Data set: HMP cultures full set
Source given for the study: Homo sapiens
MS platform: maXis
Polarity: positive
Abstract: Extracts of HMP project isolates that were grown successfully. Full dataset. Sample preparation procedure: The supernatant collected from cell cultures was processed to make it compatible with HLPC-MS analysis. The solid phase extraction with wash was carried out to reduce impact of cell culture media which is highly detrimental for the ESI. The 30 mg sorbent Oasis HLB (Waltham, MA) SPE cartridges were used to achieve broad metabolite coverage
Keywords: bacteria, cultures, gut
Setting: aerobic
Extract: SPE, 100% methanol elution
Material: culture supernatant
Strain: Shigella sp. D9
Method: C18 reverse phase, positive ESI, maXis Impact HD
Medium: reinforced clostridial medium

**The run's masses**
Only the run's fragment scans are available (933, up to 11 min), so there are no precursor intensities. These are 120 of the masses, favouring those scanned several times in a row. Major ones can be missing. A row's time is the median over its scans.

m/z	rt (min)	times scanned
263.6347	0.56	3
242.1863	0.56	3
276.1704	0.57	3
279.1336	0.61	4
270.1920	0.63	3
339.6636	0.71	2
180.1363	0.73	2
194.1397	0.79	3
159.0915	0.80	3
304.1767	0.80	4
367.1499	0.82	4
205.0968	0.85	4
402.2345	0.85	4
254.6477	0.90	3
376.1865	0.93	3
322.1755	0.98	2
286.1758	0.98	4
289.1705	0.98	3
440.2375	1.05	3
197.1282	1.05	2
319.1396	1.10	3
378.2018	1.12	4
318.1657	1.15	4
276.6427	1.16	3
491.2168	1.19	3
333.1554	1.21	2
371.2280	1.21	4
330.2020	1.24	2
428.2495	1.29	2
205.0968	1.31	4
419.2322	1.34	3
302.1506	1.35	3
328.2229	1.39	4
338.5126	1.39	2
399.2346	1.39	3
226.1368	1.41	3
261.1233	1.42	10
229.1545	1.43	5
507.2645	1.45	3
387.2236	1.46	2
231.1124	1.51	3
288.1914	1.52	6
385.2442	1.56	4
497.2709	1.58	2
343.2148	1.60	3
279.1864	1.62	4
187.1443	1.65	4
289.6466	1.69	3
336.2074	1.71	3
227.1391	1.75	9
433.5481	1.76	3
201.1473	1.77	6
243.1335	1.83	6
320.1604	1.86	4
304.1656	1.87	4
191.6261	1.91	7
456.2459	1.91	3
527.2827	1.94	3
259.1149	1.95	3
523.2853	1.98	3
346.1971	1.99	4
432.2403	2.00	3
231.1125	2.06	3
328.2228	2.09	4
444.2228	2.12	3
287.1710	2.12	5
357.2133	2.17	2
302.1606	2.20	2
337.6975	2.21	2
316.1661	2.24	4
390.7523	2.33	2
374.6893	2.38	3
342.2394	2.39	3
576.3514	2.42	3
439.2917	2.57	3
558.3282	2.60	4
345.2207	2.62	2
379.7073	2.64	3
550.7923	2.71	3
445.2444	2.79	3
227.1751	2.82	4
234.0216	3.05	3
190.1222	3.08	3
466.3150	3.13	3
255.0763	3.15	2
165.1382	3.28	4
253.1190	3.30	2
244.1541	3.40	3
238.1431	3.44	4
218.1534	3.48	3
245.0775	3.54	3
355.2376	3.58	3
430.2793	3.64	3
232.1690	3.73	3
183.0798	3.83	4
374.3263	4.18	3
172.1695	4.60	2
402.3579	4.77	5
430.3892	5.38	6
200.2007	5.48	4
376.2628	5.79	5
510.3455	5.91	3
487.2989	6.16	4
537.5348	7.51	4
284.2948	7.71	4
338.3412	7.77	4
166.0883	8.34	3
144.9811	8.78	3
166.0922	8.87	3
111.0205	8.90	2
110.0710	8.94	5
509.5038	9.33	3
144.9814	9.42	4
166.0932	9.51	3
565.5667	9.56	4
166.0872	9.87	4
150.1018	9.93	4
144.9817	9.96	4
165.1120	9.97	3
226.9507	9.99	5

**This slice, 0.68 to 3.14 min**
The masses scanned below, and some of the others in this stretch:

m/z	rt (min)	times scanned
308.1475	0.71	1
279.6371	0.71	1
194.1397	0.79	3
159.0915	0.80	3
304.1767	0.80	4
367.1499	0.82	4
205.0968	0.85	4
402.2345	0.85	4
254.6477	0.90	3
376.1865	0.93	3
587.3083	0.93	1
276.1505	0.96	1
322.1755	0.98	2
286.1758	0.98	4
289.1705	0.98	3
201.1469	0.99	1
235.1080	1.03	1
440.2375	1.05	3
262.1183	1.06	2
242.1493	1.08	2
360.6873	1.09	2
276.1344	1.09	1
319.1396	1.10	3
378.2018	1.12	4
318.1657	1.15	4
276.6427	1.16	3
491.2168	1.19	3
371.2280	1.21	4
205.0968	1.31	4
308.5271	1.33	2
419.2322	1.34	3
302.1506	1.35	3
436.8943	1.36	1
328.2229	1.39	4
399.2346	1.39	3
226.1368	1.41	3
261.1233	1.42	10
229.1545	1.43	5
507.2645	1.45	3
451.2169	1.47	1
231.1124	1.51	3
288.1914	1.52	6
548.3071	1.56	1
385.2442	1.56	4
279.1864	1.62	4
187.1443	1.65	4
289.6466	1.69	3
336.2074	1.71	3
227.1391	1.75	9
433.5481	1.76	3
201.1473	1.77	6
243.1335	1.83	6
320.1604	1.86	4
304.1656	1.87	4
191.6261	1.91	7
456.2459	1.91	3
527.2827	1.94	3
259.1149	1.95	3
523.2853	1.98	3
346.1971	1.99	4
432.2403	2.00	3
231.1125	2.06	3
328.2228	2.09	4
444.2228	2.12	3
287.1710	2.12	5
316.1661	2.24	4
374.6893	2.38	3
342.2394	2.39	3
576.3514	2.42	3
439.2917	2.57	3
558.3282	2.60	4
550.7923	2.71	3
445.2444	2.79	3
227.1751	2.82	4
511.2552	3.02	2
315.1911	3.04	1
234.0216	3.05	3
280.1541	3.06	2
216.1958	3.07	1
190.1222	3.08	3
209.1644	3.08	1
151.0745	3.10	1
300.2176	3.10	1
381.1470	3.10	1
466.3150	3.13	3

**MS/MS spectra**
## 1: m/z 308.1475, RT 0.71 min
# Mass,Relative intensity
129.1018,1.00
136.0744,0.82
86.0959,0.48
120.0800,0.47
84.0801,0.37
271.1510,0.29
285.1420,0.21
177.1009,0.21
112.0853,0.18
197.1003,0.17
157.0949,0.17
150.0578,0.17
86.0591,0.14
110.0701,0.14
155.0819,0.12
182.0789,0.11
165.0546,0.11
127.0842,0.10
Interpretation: Best ion formula, uncertain: C16H22NO5+. A better scan would help confirm this.

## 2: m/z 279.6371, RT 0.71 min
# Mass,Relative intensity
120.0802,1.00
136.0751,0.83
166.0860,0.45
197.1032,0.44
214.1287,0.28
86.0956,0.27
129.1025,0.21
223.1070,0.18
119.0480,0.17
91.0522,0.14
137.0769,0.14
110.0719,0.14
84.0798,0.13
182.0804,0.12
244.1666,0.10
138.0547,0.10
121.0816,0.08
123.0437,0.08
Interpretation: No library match. No confident formula.

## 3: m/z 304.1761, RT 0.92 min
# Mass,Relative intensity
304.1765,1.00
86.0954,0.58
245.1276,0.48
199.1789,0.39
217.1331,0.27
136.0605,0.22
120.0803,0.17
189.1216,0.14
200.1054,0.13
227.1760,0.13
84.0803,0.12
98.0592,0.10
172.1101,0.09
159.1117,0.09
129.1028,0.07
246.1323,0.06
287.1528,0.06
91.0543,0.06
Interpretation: [M+H]+ of C15H21N5O2; a weak lead is N=C(N)NCCCC1NC(=O)C(Cc2ccccc2)NC1=O or something close to it. (p = 0.50).
Peak formulas, by exact mass:
- m/z 84.0803 C5H10N+
- m/z 86.0954 C5H12N+
- m/z 91.0543 C7H7+
- m/z 98.0592 C5H8NO+
- m/z 129.1028 C6H13N2O+
- m/z 136.0605 C5H6N5+
- m/z 159.1117 C7H15N2O2+
- m/z 172.1101 C12H14N+
- m/z 200.1054 C13H14NO+
- m/z 217.1331 C13H17N2O+
- m/z 245.1276 C14H17N2O2+
- m/z 304.1765 precursor
Candidates for C15H21N5O2 [M+H]+, with the chance of each:
- N=C(N)NCCCC1NC(=O)C(Cc2ccccc2)NC1=O: 0.41
- something else: 0.59

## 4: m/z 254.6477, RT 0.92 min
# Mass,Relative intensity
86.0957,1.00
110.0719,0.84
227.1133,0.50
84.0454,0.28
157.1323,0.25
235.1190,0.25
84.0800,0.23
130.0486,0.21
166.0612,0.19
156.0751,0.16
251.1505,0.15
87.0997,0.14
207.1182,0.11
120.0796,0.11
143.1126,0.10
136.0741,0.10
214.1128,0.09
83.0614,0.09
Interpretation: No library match. No confident formula.

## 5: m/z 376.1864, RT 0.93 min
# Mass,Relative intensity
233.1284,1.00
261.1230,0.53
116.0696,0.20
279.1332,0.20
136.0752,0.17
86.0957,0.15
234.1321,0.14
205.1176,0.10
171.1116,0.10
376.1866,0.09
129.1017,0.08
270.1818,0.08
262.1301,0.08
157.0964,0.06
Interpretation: Likely Pro-Tyr-Pro, O=C(NC(Cc1ccc(O)cc1)C(=O)N1CCCC1C(=O)O)C1CCCN1 or a close isomer (C19H25N3O5, [M+H]+). (p = 0.72).
Peak formulas, by exact mass:
- m/z 86.0957 C5H12N+
- m/z 116.0696 C5H10NO2+
- m/z 129.1017 C6H13N2O+
- m/z 136.0752 C8H10NO+
- m/z 157.0964 C7H13N2O2+
- m/z 171.1116 C8H15N2O2+
- m/z 205.1176 C8H17N2O4+
- m/z 233.1284 C13H17N2O2+
- m/z 261.1230 C14H17N2O3+
- m/z 279.1332 C14H19N2O4+
- m/z 376.1866 precursor

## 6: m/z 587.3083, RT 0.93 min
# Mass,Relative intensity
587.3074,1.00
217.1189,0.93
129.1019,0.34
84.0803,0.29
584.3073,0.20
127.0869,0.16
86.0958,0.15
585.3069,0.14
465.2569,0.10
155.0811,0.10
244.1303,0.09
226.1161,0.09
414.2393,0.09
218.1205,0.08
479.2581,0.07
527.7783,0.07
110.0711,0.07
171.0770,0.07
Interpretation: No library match. No confident formula. Low-mass fragments fit 127.0869 C6H11N2O+, 86.0958 C5H12N+, 84.0803 C5H10N+. Possible markers: 86.0958 (leucine or isoleucine immonium), 84.0803 (lysine or pipecolate immonium).

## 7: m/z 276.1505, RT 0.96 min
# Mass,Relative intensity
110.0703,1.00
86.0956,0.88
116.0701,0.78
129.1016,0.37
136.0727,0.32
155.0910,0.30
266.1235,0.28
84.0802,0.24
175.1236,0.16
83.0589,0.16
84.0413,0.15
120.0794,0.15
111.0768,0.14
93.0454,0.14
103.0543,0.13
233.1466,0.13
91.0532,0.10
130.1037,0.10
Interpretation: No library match. No confident formula. Low-mass fragments fit 103.0543 C8H7+, 86.0956 C5H12N+, 84.0802 C5H10N+. Possible markers: 86.0956 (leucine or isoleucine immonium), 84.0802 (lysine or pipecolate immonium).

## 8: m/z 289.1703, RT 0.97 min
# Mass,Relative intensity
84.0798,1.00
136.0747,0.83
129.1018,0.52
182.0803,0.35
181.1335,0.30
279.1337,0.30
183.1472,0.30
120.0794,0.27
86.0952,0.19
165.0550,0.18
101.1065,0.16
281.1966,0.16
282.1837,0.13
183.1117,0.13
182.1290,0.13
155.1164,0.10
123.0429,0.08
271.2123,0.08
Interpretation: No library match. No confident formula. Low-mass fragments fit 101.1065 C5H13N2+, 86.0952 C5H12N+, 84.0798 C5H10N+. Possible markers: 86.0952 (leucine or isoleucine immonium), 84.0798 (lysine or pipecolate immonium).

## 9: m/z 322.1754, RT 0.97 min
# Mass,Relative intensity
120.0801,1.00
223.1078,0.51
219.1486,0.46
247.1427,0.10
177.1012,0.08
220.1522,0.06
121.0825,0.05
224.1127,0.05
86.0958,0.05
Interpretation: Likely Val-Phe-Gly, CC(C)C(N)C(=O)NC(Cc1ccccc1)C(=O)NCC(=O)O or a close isomer (C16H23N3O4, [M+H]+). (p = 0.78).
Peak formulas, by exact mass:
- m/z 86.0958 C5H12N+
- m/z 177.1012 C10H13N2O+
- m/z 219.1486 C13H19N2O+
- m/z 223.1078 C11H15N2O3+
- m/z 247.1427 C14H19N2O2+

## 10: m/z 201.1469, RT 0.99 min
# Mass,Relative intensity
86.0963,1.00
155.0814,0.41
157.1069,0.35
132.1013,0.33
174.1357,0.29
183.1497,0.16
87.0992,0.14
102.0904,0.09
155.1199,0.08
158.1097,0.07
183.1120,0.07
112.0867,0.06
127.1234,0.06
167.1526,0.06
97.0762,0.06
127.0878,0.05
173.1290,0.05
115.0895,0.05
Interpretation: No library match. No confident formula. Neutral losses: HCN to 174.1357. Low-mass fragments fit 127.1234 C7H15N2+.

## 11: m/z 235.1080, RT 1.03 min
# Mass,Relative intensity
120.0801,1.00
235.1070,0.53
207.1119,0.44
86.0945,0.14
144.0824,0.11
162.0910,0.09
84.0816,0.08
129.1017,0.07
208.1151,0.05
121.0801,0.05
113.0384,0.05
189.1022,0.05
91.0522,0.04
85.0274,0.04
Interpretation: Likely CYCLO(-PHE-SER), O=C1NC(Cc2ccccc2)C(=O)NC1CO or a close isomer (C12H14N2O3, [M+H]+). (p = 0.71). Class: Carboxylic acids and derivatives.
Peak formulas, by exact mass:
- m/z 84.0816 C5H10N+
- m/z 85.0274 C4H5O2+
- m/z 113.0384 C9H5+
- m/z 162.0910 C10H12NO+
- m/z 189.1022 C11H13N2O+
- m/z 207.1119 C11H15N2O2+
- m/z 235.1070 precursor

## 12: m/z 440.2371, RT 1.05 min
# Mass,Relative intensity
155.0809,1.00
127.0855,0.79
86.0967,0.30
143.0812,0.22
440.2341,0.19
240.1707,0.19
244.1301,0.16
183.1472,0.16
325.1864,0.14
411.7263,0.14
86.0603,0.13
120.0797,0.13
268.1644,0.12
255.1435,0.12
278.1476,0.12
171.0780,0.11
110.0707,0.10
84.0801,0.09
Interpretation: Best ion formula, uncertain: C25H34N3O2S+. A better scan would help confirm this. (p = 0.62).
Peak formulas, by exact mass:
- m/z 84.0801 C5H10N+
- m/z 86.0603 C4H8NO+
- m/z 86.0967 C5H12N+
- m/z 110.0707 C5H8N3+
- m/z 127.0855 C6H11N2O+
- m/z 143.0812 C6H11N2O2+
- m/z 155.0809 C7H11N2O2+
- m/z 171.0780 C10H9N3+•
- m/z 183.1472 C10H19N2O+
- m/z 240.1707 C12H22N3O2+
- m/z 244.1301 C15H18NO2+
- m/z 325.1864 C21H27NS+•
- m/z 440.2341 precursor

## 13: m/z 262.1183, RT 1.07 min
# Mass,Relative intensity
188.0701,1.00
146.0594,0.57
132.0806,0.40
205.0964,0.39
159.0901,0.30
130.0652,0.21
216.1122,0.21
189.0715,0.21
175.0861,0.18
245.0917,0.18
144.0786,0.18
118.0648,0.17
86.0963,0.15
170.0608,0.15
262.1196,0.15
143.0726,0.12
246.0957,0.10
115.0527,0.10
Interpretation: [M+H]+ of C13H15N3O3; a weak lead is Glycyl-tryptophan, NCC(=O)NC(Cc1c[nH]c2ccccc12)C(=O)O or something close to it. (p = 0.66).
Peak formulas, by exact mass:
- m/z 86.0963 C5H12N+
- m/z 115.0527 C9H7+
- m/z 118.0648 C8H8N+
- m/z 130.0652 C9H8N+
- m/z 132.0806 C9H10N+
- m/z 143.0726 C10H9N+•
- m/z 146.0594 C9H8NO+
- m/z 159.0901 C10H11N2+
- m/z 175.0861 C10H11N2O+
- m/z 188.0701 C11H10NO2+
- m/z 205.0964 C11H13N2O2+
- m/z 216.1122 C12H14N3O+
- m/z 245.0917 C13H13N2O3+
- m/z 262.1196 precursor

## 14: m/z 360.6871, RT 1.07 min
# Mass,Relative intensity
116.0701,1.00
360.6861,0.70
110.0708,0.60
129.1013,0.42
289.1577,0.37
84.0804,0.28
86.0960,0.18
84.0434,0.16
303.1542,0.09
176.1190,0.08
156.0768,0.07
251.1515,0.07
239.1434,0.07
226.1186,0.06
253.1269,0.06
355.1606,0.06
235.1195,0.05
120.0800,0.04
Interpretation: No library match. No confident formula. Low-mass fragments fit 116.0701 C5H10NO2+, 86.0960 C5H12N+, 84.0804 C5H10N+. Possible markers: 86.0960 (leucine or isoleucine immonium), 84.0804 (lysine or pipecolate immonium).

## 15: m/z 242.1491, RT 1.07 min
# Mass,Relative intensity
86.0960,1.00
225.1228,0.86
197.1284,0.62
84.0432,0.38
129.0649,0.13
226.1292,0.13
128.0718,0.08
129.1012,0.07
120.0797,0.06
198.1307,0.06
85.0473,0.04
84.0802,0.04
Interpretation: [M+H]+ of C11H19N3O3; a weak lead is CC(C)CC1NC(=O)C(CCC(N)=O)NC1=O or something close to it. (p = 0.61).
Peak formulas, by exact mass:
- m/z 84.0432 C4H6NO+
- m/z 84.0802 C5H10N+
- m/z 86.0960 C5H12N+
- m/z 129.0649 C5H9N2O2+
- m/z 129.1012 C6H13N2O+
- m/z 197.1284 C10H17N2O2+
- m/z 225.1228 C11H17N2O3+

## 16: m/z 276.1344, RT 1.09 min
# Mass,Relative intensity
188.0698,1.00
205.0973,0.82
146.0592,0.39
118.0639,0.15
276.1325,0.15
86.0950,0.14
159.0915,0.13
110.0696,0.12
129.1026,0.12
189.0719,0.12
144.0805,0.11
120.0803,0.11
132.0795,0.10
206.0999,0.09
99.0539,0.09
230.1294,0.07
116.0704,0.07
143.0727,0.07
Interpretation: [M+H]+ of C14H17N3O3; a weak lead is Alanyl-tryptophan, CC(N)C(=O)NC(Cc1c[nH]c2ccccc12)C(=O)O or something close to it. (p = 0.67). Class: Carboxylic acids and derivatives.
Peak formulas, by exact mass:
- m/z 86.0950 C5H12N+
- m/z 99.0539 C4H7N2O+
- m/z 110.0696 C5H8N3+
- m/z 116.0704 C5H10NO2+
- m/z 118.0639 C8H8N+
- m/z 129.1026 C6H13N2O+
- m/z 132.0795 C9H10N+
- m/z 144.0805 C10H10N+
- m/z 146.0592 C9H8NO+
- m/z 159.0915 C10H11N2+
- m/z 188.0698 C11H10NO2+
- m/z 205.0973 C11H13N2O2+
- m/z 276.1325 precursor

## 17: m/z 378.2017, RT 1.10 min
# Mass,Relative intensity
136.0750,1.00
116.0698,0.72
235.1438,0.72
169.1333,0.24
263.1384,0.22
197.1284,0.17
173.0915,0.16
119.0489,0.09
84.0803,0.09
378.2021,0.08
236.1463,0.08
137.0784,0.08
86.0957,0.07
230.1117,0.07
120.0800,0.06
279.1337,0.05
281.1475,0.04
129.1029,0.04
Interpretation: [M+H]+ of C19H27N3O5; a weak lead is Tyr-Val-Pro, CC(C)C(NC(=O)C(N)Cc1ccc(O)cc1)C(=O)N1CCCC1C(=O)O or something close to it. (p = 0.68).
Peak formulas, by exact mass:
- m/z 84.0803 C5H10N+
- m/z 86.0957 C5H12N+
- m/z 116.0698 C5H10NO2+
- m/z 119.0489 C8H7O+
- m/z 136.0750 C8H10NO+
- m/z 169.1333 C9H17N2O+
- m/z 173.0915 C7H13N2O3+
- m/z 197.1284 C10H17N2O2+
- m/z 230.1117 C9H16N3O4+
- m/z 235.1438 C13H19N2O2+
- m/z 263.1384 C14H19N2O3+
- m/z 279.1337 C14H19N2O4+
- m/z 281.1475 C14H21N2O4+
- m/z 378.2021 precursor

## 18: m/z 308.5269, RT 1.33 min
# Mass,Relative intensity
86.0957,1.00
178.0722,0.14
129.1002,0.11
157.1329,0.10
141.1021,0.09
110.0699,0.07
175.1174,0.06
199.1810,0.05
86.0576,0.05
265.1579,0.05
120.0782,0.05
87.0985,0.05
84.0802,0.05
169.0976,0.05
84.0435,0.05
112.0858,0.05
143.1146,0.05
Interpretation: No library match. No confident formula. Low-mass fragments fit 86.0957 C5H12N+, 84.0802 C5H10N+. Possible markers: 86.0957 (leucine or isoleucine immonium).

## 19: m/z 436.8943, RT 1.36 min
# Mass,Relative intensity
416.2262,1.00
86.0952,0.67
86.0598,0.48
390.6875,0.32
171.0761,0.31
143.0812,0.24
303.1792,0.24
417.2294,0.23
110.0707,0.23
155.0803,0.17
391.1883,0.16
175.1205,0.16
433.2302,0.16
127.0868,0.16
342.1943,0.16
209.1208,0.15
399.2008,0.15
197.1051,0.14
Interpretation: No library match. No confident formula. Low-mass fragments fit 127.0868 C6H11N2O+, 86.0952 C5H12N+, 86.0598 C4H8NO+. Possible markers: 86.0952 (leucine or isoleucine immonium).

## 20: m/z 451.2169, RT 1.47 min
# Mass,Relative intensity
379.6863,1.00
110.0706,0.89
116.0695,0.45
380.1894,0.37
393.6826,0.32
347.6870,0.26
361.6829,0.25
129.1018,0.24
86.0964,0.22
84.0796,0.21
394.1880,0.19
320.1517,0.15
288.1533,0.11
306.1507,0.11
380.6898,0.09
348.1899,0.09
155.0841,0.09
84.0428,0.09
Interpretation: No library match. No confident formula. Low-mass fragments fit 116.0695 C5H10NO2+, 86.0964 C5H12N+, 84.0796 C5H10N+. Possible markers: 86.0964 (leucine or isoleucine immonium), 84.0796 (lysine or pipecolate immonium).

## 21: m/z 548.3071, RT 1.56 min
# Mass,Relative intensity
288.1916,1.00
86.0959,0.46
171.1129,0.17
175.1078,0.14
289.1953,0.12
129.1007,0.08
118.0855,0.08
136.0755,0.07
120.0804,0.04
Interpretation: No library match. No confident formula. Low-mass fragments fit 118.0855 C5H12NO2+, 86.0959 C5H12N+. Possible markers: 86.0959 (leucine or isoleucine immonium).

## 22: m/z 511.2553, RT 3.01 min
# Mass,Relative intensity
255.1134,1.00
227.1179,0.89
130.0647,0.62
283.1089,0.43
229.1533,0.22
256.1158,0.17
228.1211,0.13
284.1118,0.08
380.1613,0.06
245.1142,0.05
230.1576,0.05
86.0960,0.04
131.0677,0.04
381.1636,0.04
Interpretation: Likely formula C27H34N4O6 ([M+H]+, ion C27H35N4O6+). (p = 0.94).
Peak formulas, by exact mass:
- m/z 86.0960 C5H12N+
- m/z 130.0647 C9H8N+
- m/z 227.1179 C14H15N2O+
- m/z 229.1533 C11H21N2O3+
- m/z 255.1134 C15H15N2O2+

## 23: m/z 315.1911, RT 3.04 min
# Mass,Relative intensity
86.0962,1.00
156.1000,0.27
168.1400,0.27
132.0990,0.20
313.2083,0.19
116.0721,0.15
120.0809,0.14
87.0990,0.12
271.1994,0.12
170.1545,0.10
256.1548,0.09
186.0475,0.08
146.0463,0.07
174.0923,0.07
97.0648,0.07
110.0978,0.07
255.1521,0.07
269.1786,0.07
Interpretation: Likely formula C15H26N2O5 ([M+H]+, ion C15H27N2O5+). A better scan would help confirm this. (p = 0.74).
Peak formulas, by exact mass:
- m/z 86.0962 C5H12N+
- m/z 97.0648 C6H9O+
- m/z 156.1000 C8H14NO2+
- m/z 256.1548 C13H22NO4+
- m/z 271.1994 C14H27N2O3+

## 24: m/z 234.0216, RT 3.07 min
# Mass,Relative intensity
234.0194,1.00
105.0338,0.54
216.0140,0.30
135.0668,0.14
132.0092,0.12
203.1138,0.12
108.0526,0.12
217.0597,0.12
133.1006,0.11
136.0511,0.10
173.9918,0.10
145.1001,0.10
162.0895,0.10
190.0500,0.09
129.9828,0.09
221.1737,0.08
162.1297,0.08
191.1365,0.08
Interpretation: The ion is C11H8NO3S+. A better scan would help confirm this.

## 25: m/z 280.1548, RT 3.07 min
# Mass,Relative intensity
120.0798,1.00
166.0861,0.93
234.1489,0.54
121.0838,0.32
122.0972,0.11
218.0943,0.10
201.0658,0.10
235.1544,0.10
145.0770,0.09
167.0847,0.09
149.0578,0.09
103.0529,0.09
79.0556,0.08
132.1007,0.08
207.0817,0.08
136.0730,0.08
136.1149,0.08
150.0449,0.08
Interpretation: The ion is C15H22NO4+. (p = 0.99).
Peak formulas, by exact mass:
- m/z 103.0529 C8H7+
- m/z 132.1007 C6H14NO2+
- m/z 149.0578 C9H9O2+
- m/z 166.0861 C9H12NO2+
- m/z 167.0847 C13H11+
- m/z 218.0943 C13H14O3+•
- m/z 234.1489 C14H20NO2+

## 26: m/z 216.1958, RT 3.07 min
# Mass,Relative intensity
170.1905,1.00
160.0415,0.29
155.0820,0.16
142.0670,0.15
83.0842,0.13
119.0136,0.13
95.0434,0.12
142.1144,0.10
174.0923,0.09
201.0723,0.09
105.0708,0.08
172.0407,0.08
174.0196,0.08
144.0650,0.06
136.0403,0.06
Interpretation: Likely formula C12H25NO2 ([M+H]+, ion C12H26NO2+). (p = 0.83).
Peak formulas, by exact mass:
- m/z 83.0842 C6H11+
- m/z 170.1905 C11H24N+

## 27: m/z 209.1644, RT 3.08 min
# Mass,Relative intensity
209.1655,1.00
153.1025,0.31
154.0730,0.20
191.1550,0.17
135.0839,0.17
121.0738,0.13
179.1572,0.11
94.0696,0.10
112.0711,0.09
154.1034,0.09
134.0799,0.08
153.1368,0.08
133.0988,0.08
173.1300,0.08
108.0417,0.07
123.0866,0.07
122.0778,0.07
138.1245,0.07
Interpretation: Likely formula C12H20N2O ([M+H]+, ion C12H21N2O+).

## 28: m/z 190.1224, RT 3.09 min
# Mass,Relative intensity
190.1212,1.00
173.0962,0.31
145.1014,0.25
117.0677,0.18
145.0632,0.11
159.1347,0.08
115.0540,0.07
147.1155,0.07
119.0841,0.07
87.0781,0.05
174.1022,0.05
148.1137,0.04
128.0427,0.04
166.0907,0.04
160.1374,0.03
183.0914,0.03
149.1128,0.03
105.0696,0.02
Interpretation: The ion is C12H16NO+. (p = 1.00).
Peak formulas, by exact mass:
- m/z 105.0696 C8H9+
- m/z 115.0540 C9H7+
- m/z 119.0841 C9H11+
- m/z 145.0632 C10H9O+
- m/z 145.1014 C11H13+
- m/z 147.1155 C11H15+
- m/z 173.0962 C12H13O+
- m/z 190.1212 precursor

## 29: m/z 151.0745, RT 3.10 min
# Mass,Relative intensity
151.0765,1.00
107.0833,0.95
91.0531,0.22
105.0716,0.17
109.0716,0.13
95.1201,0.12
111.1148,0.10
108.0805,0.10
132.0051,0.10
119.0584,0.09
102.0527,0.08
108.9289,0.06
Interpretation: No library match. No confident formula. Neutral losses: CO2 to 107.0833, C2H4O2 to 91.0531.

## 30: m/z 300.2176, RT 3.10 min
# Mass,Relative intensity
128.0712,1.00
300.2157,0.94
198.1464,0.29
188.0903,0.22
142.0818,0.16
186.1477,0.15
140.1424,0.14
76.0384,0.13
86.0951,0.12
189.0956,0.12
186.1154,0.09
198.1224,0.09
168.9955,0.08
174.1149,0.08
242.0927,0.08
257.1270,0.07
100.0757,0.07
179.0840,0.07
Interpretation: Likely formula C16H29NO4 ([M+H]+, ion C16H30NO4+). (p = 0.72).
Peak formulas, by exact mass:
- m/z 76.0384 C2H6NO2+
- m/z 86.0951 C5H12N+
- m/z 100.0757 C5H10NO+
- m/z 128.0712 C6H10NO2+
- m/z 140.1424 C9H18N+
- m/z 186.1477 C10H20NO2+
- m/z 188.0903 C8H14NO4+
- m/z 198.1464 C11H20NO2+
- m/z 300.2157 precursor

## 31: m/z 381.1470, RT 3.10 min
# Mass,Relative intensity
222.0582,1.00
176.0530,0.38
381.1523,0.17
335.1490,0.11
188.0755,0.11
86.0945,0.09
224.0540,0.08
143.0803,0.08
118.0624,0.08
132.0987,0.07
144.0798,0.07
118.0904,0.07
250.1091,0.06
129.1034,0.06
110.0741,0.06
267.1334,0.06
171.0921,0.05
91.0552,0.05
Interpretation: Likely formula C18H24N2O5S ([M+H]+, ion C18H25N2O5S+). A better scan would help confirm this. (p = 0.76).
Peak formulas, by exact mass:
- m/z 143.0803 C6H11N2O2+
- m/z 144.0798 C10H10N+
- m/z 171.0921 C11H11N2+
- m/z 176.0530 C10H10NS+
- m/z 222.0582 C11H12NO2S+
- m/z 224.0540 C10H10NO5+
- m/z 250.1091 C10H20NO4S+
- m/z 267.1334 C13H19N2O4+

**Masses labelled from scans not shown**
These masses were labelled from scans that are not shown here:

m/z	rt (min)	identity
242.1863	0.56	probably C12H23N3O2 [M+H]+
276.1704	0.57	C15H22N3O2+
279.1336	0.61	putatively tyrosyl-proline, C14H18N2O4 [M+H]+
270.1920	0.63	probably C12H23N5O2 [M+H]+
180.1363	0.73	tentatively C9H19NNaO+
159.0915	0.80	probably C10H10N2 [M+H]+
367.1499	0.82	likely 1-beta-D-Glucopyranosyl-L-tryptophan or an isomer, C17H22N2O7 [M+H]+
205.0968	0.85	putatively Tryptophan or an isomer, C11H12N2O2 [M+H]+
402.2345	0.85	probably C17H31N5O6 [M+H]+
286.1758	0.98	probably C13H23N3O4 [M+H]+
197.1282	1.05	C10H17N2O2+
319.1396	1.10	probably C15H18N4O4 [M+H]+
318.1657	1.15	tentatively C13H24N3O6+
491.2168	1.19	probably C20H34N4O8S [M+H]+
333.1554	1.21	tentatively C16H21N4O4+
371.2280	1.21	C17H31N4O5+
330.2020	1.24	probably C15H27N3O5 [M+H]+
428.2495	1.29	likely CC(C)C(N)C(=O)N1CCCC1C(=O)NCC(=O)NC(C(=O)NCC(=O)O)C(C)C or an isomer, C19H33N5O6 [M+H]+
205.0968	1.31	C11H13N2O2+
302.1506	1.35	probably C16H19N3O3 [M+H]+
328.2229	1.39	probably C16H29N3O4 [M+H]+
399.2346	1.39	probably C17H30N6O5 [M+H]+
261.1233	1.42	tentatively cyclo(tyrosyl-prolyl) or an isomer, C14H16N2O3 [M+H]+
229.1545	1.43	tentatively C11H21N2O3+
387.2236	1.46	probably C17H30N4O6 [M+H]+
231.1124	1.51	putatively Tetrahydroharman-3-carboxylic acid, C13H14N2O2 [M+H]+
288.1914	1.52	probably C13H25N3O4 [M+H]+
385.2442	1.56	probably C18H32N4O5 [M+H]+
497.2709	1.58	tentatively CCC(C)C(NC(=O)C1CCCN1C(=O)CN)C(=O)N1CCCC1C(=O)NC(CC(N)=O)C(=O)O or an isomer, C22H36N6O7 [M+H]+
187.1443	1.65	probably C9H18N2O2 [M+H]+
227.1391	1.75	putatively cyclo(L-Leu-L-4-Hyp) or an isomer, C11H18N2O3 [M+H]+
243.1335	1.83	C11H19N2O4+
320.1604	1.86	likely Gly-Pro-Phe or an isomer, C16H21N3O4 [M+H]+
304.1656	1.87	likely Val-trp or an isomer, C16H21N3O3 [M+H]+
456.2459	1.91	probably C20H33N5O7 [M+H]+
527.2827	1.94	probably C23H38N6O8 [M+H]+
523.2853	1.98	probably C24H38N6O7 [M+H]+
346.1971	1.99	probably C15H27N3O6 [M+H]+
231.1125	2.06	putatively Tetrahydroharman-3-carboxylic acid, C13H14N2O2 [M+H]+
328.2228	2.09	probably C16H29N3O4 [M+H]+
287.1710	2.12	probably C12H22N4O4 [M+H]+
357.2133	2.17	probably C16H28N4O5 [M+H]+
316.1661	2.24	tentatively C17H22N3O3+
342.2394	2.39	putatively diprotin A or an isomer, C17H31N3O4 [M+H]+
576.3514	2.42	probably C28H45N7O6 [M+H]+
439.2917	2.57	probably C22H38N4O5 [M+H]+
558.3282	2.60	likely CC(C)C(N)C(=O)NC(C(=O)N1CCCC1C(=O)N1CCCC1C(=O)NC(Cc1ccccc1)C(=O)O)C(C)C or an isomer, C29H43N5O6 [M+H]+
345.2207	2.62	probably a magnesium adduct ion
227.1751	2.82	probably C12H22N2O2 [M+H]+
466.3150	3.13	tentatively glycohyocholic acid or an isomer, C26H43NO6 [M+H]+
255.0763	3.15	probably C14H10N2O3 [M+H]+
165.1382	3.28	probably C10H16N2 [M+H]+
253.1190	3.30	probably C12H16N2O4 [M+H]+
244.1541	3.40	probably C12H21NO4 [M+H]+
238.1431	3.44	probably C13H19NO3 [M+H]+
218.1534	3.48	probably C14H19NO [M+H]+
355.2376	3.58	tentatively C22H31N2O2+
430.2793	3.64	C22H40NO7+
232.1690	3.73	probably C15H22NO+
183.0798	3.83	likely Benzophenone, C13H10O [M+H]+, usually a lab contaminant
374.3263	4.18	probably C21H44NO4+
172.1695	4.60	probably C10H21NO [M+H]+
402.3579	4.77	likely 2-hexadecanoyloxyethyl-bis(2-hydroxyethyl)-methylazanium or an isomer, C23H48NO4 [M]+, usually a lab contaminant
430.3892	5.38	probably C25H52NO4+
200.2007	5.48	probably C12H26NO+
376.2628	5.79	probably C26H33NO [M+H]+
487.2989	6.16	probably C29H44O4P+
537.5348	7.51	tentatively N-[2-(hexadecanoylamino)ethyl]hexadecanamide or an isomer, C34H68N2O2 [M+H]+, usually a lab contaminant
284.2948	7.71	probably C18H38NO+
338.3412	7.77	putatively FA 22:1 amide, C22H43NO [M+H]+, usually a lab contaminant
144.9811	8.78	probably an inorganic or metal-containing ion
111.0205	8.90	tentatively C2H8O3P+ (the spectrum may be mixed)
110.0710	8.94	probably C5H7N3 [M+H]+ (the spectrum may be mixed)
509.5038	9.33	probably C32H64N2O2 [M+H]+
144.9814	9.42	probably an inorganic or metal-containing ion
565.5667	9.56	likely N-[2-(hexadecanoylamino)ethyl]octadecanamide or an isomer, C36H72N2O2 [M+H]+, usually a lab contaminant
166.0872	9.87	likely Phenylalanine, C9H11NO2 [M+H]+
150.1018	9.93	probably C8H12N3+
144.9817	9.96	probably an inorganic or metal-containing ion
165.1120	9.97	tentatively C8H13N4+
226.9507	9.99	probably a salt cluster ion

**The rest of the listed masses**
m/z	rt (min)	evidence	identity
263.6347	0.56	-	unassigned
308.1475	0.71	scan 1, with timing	tentatively C16H22NO5+, though it may just be [M+K]+ of the molecule that gives 270.1920 (C12H23N5O2)
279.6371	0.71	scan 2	unassigned
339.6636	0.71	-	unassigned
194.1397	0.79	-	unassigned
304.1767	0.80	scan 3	tentatively N=C(N)NCCCC1NC(=O)C(Cc2ccccc2)NC1=O or an isomer, C15H21N5O2 [M+H]+
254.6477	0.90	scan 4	unassigned
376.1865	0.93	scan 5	likely Pro-Tyr-Pro or an isomer, C19H25N3O5 [M+H]+
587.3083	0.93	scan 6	unassigned
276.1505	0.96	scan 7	unassigned
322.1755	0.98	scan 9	likely Val-Phe-Gly or an isomer, C16H23N3O4 [M+H]+
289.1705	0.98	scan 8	unassigned
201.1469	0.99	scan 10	unassigned
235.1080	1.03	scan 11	likely CYCLO(-PHE-SER) or an isomer, C12H14N2O3 [M+H]+
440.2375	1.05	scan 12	tentatively C25H34N3O2S+
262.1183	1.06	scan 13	tentatively Glycyl-tryptophan or an isomer, C13H15N3O3 [M+H]+
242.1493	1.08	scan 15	tentatively CC(C)CC1NC(=O)C(CCC(N)=O)NC1=O or an isomer, C11H19N3O3 [M+H]+
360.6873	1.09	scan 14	unassigned
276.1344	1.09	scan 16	tentatively Alanyl-tryptophan or an isomer, C14H17N3O3 [M+H]+
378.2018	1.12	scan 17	tentatively Tyr-Val-Pro or an isomer, C19H27N3O5 [M+H]+
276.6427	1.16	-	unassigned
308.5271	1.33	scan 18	unassigned
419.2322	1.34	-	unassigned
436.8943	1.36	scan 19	unassigned
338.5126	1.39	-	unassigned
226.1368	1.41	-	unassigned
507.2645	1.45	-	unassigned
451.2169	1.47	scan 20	unassigned
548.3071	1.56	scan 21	unassigned
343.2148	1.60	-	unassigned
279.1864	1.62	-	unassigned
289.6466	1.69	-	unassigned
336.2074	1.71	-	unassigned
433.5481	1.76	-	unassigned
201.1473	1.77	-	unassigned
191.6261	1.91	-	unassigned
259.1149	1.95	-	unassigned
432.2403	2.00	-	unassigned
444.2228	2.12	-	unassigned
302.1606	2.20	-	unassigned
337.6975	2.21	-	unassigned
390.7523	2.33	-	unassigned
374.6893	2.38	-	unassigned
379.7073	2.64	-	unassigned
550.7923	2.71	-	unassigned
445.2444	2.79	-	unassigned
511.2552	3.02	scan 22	probably C27H34N4O6 [M+H]+
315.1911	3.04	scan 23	probably C15H26N2O5 [M+H]+
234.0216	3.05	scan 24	probably C11H8NO3S+
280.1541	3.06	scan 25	C15H22NO4+
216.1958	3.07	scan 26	probably C12H25NO2 [M+H]+
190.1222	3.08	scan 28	C12H16NO+
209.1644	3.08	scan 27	probably C12H20N2O [M+H]+
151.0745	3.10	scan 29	unassigned
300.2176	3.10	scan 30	probably C16H29NO4 [M+H]+
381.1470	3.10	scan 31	probably C18H24N2O5S [M+H]+
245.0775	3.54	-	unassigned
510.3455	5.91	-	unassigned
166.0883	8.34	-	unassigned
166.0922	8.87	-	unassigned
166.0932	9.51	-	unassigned